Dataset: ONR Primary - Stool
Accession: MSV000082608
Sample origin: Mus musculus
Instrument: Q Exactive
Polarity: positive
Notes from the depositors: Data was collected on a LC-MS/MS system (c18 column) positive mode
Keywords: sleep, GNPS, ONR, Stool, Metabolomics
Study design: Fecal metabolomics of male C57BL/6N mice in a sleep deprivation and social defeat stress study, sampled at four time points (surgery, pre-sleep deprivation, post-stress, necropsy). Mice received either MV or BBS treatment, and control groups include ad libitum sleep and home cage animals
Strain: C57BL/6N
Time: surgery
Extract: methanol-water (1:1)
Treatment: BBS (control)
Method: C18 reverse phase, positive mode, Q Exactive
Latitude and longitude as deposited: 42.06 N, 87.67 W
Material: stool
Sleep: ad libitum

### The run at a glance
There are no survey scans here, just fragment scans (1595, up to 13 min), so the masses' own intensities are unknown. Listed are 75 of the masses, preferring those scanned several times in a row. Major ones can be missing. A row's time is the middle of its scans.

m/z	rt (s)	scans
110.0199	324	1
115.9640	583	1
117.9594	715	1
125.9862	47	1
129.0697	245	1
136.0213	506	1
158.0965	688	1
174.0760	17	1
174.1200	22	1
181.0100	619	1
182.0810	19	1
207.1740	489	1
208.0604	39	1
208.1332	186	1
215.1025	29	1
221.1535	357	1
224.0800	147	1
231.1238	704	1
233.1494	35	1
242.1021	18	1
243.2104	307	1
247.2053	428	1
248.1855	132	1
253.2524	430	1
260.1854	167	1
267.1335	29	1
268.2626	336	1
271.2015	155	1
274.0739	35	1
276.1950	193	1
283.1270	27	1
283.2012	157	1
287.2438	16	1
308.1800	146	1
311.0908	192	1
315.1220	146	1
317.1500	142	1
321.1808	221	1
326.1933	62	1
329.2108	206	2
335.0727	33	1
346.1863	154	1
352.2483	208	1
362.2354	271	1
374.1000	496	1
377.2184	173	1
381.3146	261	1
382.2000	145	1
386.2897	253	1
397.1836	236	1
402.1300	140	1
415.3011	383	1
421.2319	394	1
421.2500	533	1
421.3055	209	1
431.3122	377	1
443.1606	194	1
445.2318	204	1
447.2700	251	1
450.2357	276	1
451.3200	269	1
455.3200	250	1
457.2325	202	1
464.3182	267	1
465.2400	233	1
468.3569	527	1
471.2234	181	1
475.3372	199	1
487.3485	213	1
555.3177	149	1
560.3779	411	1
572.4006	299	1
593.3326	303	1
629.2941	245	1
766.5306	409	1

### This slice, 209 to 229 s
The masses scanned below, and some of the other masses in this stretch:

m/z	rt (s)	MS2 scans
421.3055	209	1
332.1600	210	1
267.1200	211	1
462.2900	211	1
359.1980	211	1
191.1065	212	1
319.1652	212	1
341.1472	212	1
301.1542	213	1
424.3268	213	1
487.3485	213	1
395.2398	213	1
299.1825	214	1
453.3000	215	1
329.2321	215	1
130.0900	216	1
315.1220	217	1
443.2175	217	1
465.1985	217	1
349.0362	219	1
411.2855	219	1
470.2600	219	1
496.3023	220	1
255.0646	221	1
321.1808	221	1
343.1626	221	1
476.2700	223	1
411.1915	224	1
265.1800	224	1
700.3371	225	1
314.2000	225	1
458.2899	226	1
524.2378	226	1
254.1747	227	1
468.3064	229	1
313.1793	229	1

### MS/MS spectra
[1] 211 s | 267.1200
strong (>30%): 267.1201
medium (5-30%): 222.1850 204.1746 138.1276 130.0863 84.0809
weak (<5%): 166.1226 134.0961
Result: Fragments with one fitting formula: 134.0961 C9H12N+, 130.0863 C6H12NO2+, 84.0809 C5H10N+. Commonly read as 84.0809 (lysine or pipecolate immonium), though other structures fit. No formula scored well. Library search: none.

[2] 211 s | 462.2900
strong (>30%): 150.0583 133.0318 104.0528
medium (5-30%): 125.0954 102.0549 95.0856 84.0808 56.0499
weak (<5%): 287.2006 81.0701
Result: Best ion formula, uncertain: C23H44NO6S+.
Assigned peaks: m/z 150.0583 C5H12NO2S+; m/z 133.0318 C5H9O2S+; m/z 125.0954 C8H13O+; m/z 104.0528 C4H10NS+; m/z 102.0549 C4H8NO2+; m/z 95.0856 C7H11+; m/z 84.0808 C5H10N+; m/z 81.0701 C6H9+; m/z 56.0499 C3H6N+

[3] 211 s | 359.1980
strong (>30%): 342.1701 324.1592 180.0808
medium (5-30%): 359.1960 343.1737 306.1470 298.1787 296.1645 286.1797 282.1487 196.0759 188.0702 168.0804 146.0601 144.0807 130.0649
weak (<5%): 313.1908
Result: Ion C20H27N2O4+, likely [M+H]+ of C20H26N2O4; structure open.
Assigned peaks: m/z 359.1960 C20H27N2O4+ precursor; m/z 342.1701 C20H24NO4+ (loss of NH3); m/z 324.1592 C20H22NO3+ (loss of H2O + NH3); m/z 313.1908 C19H25N2O2+ (loss of CH2O2); m/z 298.1787 C19H24NO2+ (loss of CH3NO2); m/z 296.1645 C19H22NO2+ (loss of CH5NO2); m/z 286.1797 C18H24NO2+ (loss of C2H3NO2); m/z 282.1487 C18H20NO2+ (loss of C2H7NO2); m/z 196.0759 C13H10NO+; m/z 188.0702 C11H10NO2+; m/z 180.0808 C13H10N+; m/z 168.0804 C12H10N+; m/z 146.0601 C9H8NO+; m/z 144.0807 C10H10N+; m/z 130.0649 C9H8N+
Ranked candidates for C20H26N2O4 [M+H]+: 0.17 O=C(O)CCCCCCCC1NC(C(=O)O)Cc2c1[nH]c1ccccc21 (in silico); 0.83 none of these

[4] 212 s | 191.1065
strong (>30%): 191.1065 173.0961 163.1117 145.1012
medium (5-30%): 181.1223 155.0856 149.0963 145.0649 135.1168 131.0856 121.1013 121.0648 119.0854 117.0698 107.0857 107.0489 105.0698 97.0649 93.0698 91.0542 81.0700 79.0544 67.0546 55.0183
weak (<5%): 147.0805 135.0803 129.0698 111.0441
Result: The ion is C12H15O2+.
Assigned peaks: m/z 191.1065 C12H15O2+ precursor; m/z 173.0961 C12H13O+ (loss of H2O); m/z 163.1117 C11H15O+ (loss of CO); m/z 155.0856 C12H11+ (loss of 2 H2O); m/z 149.0963 C10H13O+ (loss of C2H2O); m/z 147.0805 C10H11O+ (loss of C2H4O); m/z 145.1012 C11H13+ (loss of CH2O2); m/z 145.0649 C10H9O+ (loss of C2H6O); m/z 135.1168 C10H15+ (loss of C2O2); m/z 135.0803 C9H11O+ (loss of C3H4O); m/z 131.0856 C10H11+ (loss of C2H4O2); m/z 129.0698 C10H9+ (loss of C2H6O2); m/z 121.1013 C9H13+ (loss of C3H2O2); m/z 121.0648 C8H9O+ (loss of C4H6O); m/z 119.0854 C9H11+ (loss of C3H4O2); m/z 117.0698 C9H9+ (loss of C3H6O2); m/z 111.0441 C6H7O2+ (loss of C6H8); m/z 107.0857 C8H11+ (loss of C4H4O2); m/z 107.0489 C7H7O+ (loss of C5H8O); m/z 105.0698 C8H9+ (loss of C4H6O2); m/z 97.0649 C6H9O+ (loss of C6H6O); m/z 93.0698 C7H9+ (loss of C5H6O2); m/z 91.0542 C7H7+; m/z 81.0700 C6H9+; m/z 79.0544 C6H7+; m/z 67.0546 C5H7+; m/z 55.0183 C3H3O+
Ranked candidates: 0.09 CCC=Cc1oc(O)c2c1CCC=C2 as [M+H]+; 0.05 O=C1CC2CCC(=O)C2CC=CCCO1 as [M+H-H2O]+; 0.04 O=C(O)CCCCCCC1=CC=CC1=O as [M+H-H2O]+ (in silico); 0.82 none of these

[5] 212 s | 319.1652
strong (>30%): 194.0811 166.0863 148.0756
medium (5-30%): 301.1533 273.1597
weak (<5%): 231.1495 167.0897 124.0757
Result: Ion C17H23N2O4+, likely [M+H]+ of C17H22N2O4; structure open.
Assigned peaks: m/z 301.1533 C17H21N2O3+ (loss of H2O); m/z 273.1597 C16H21N2O2+ (loss of CH2O2); m/z 231.1495 C14H19N2O+ (loss of C3H4O3); m/z 194.0811 C10H12NO3+; m/z 166.0863 C9H12NO2+; m/z 148.0756 C9H10NO+; m/z 124.0757 C7H10NO+

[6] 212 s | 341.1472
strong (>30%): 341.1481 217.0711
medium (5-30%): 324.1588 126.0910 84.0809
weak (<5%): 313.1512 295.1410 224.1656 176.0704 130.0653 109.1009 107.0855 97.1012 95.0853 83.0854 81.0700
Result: Elutes with scan 5, and the two masses fit one molecule, C17H22N2O4, as [M+H]+ there and [M+Na]+ here. So this ion is probably C17H22N2NaO4+.
Assigned peaks: m/z 341.1481 C17H22N2NaO4+ precursor; m/z 313.1512 C16H22N2NaO3+ (loss of CO); m/z 295.1410 C16H20N2NaO2+ (loss of CH2O2); m/z 217.0711 C10H12NNaO3+•; m/z 176.0704 C10H10NO2+; m/z 130.0653 C9H8N+; m/z 126.0910 C7H12NO+; m/z 109.1009 C8H13+; m/z 107.0855 C8H11+; m/z 97.1012 C7H13+; m/z 95.0853 C7H11+; m/z 84.0809 C5H10N+; m/z 83.0854 C6H11+; m/z 81.0700 C6H9+

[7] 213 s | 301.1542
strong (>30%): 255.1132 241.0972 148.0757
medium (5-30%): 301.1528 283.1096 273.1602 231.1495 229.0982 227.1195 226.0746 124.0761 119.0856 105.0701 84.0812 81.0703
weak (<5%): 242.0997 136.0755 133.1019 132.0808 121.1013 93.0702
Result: The ion is C17H21N2O3+. Another ion of the same compound would help confirm this.
Assigned peaks: m/z 301.1528 C17H21N2O3+ precursor; m/z 273.1602 C16H21N2O2+ (loss of CO); m/z 255.1132 C15H15N2O2+ (loss of C2H6O); m/z 241.0972 C14H13N2O2+ (loss of C3H8O); m/z 231.1495 C14H19N2O+ (loss of C3H2O2); m/z 226.0746 C13H10N2O2+•; m/z 148.0757 C9H10NO+; m/z 136.0755 C8H10NO+; m/z 133.1019 C10H13+; m/z 132.0808 C9H10N+; m/z 124.0761 C7H10NO+; m/z 121.1013 C9H13+; m/z 119.0856 C9H11+; m/z 105.0701 C8H9+; m/z 93.0702 C7H9+; m/z 84.0812 C5H10N+; m/z 81.0703 C6H9+

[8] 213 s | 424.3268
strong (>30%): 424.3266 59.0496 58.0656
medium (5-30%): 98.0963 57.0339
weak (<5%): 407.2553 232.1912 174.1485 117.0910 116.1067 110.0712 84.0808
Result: Fragments with one fitting formula: 117.0910 C6H13O2+, 98.0963 C6H12N+, 84.0808 C5H10N+, 59.0496 C3H7O+, 58.0656 C3H8N+, 57.0339 C3H5O+. Tentative formulas, best first: C21H46NO7+, score 0.49. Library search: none. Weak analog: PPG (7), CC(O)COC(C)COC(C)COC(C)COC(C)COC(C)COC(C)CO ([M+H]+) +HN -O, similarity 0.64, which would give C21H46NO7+.

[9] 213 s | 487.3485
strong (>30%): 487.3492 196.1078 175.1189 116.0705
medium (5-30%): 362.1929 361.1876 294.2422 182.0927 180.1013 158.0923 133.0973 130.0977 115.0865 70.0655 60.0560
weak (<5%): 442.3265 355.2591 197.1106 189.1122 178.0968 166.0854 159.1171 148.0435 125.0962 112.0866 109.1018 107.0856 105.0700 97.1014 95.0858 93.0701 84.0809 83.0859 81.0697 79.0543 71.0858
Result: Fragments with one fitting formula: 159.1171 C12H15+, 158.0923 C6H12N3O2+, 133.0973 C5H13N2O2+, 130.0977 C5H12N3O+, 125.0962 C8H13O+, 116.0705 C5H10NO2+, 115.0865 C5H11N2O+, 112.0866 C5H10N3+, 109.1018 C8H13+, 107.0856 C8H11+, 105.0700 C8H9+, 97.1014 C7H13+, 95.0858 C7H11+, 93.0701 C7H9+, 84.0809 C5H10N+, 83.0859 C6H11+, 81.0697 C6H9+, 79.0543 C6H7+, 71.0858 C5H11+, 70.0655 C4H8N+. Commonly read as 70.0655 (proline immonium), though other structures fit. Tentative formulas, best first: C24H47N4O6+, score 0.10. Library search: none.

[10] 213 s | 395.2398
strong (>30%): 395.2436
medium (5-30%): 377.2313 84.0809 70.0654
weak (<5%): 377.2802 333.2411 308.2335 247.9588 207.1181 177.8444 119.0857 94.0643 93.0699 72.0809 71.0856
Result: Fragments with one fitting formula: 119.0857 C9H11+, 93.0699 C7H9+, 84.0809 C5H10N+, 72.0809 C4H10N+, 71.0856 C5H11+, 70.0654 C4H8N+. Commonly read as 84.0809 (lysine or pipecolate immonium), 70.0654 (proline immonium), though other structures fit. No formula scored well. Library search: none.

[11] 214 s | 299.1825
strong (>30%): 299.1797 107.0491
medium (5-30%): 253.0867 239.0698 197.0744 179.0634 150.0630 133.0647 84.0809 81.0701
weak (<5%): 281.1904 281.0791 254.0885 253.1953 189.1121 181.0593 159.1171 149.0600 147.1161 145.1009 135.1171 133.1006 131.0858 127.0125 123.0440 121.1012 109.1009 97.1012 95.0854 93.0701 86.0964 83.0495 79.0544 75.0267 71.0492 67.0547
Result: Fragments with one fitting formula: 159.1171 C12H15+, 147.1161 C11H15+, 145.1009 C11H13+, 135.1171 C10H15+, 133.1006 C10H13+, 131.0858 C10H11+, 121.1012 C9H13+, 109.1009 C8H13+, 97.1012 C7H13+, 95.0854 C7H11+, 93.0701 C7H9+, 86.0964 C5H12N+, 84.0809 C5H10N+, 83.0495 C5H7O+, 81.0701 C6H9+, 79.0544 C6H7+, 71.0492 C4H7O+, 67.0547 C5H7+. No formula scored well. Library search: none.

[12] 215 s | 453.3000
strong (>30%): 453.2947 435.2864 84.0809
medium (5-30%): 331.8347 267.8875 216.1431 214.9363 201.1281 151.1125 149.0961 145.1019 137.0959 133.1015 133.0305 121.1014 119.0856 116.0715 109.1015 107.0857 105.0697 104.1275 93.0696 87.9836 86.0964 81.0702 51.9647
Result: Fragments with one fitting formula: 149.0961 C10H13O+, 137.0959 C9H13O+, 133.1015 C10H13+, 121.1014 C9H13+, 119.0856 C9H11+, 109.1015 C8H13+, 107.0857 C8H11+, 105.0697 C8H9+, 93.0696 C7H9+, 86.0964 C5H12N+, 84.0809 C5H10N+, 81.0702 C6H9+. Commonly read as 84.0809 (lysine or pipecolate immonium), though other structures fit. No formula scored well. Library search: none.

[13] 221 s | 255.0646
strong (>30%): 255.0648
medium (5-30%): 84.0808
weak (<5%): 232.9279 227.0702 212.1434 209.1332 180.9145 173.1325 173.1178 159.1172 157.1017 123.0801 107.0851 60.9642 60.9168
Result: Precursor loses CO to 227.0702. Fragments with one fitting formula: 84.0808 C5H10N+. Commonly read as 84.0808 (lysine or pipecolate immonium), though other structures fit. No formula scored well. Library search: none.

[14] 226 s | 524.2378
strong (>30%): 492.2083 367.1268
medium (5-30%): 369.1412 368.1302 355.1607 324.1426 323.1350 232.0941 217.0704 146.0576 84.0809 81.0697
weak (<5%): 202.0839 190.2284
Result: Fragments with one fitting formula: 84.0809 C5H10N+, 81.0697 C6H9+. No formula scored well. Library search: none.

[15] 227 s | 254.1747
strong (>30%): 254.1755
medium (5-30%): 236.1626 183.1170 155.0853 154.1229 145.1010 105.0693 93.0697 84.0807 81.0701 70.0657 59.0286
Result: Best ion formula, uncertain: C14H24NO3+.
Assigned peaks: m/z 254.1755 C14H24NO3+ precursor; m/z 183.1170 C14H15+; m/z 155.0853 C12H11+; m/z 154.1229 C9H16NO+; m/z 145.1010 C11H13+; m/z 105.0693 C8H9+; m/z 93.0697 C7H9+; m/z 84.0807 C5H10N+; m/z 81.0701 C6H9+; m/z 70.0657 C4H8N+

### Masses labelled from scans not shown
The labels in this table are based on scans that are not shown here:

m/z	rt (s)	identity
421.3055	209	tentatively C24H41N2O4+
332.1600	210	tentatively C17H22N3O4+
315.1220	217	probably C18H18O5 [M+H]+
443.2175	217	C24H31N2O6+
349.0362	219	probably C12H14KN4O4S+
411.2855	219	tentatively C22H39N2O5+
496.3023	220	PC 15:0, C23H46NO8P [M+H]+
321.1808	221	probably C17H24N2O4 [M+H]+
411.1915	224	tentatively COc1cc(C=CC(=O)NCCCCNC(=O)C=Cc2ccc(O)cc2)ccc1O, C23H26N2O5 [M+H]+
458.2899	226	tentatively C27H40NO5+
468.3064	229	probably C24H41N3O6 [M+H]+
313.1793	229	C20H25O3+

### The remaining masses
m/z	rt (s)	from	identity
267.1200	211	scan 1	no label
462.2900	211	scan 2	tentatively C23H44NO6S+
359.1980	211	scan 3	probably C20H26N2O4 [M+H]+
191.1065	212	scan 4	C12H15O2+
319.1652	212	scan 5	probably C17H22N2O4 [M+H]+
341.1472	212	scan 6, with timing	probably [M+Na]+ of the molecule that gives 319.1652 (C17H22N2O4)
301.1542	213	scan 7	probably C17H21N2O3+
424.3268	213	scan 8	no label
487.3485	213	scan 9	no label
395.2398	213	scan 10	no label
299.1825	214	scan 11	no label
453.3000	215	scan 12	no label
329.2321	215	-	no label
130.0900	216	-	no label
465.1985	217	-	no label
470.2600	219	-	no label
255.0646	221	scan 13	no label
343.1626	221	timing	probably [M+Na]+ of the molecule that gives 321.1808 (C17H24N2O4)
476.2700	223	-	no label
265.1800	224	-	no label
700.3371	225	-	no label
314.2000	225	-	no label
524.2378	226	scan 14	no label
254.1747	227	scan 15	tentatively C14H24NO3+

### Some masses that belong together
- At 212 s, 2 masses probably come from one molecule, C17H22N2O4: 319.1652 [M+H]+ and 341.1472 [M+Na]+.
- At 221 s, 2 masses probably come from one molecule, C17H24N2O4: 321.1808 [M+H]+ and 343.1626 [M+Na]+.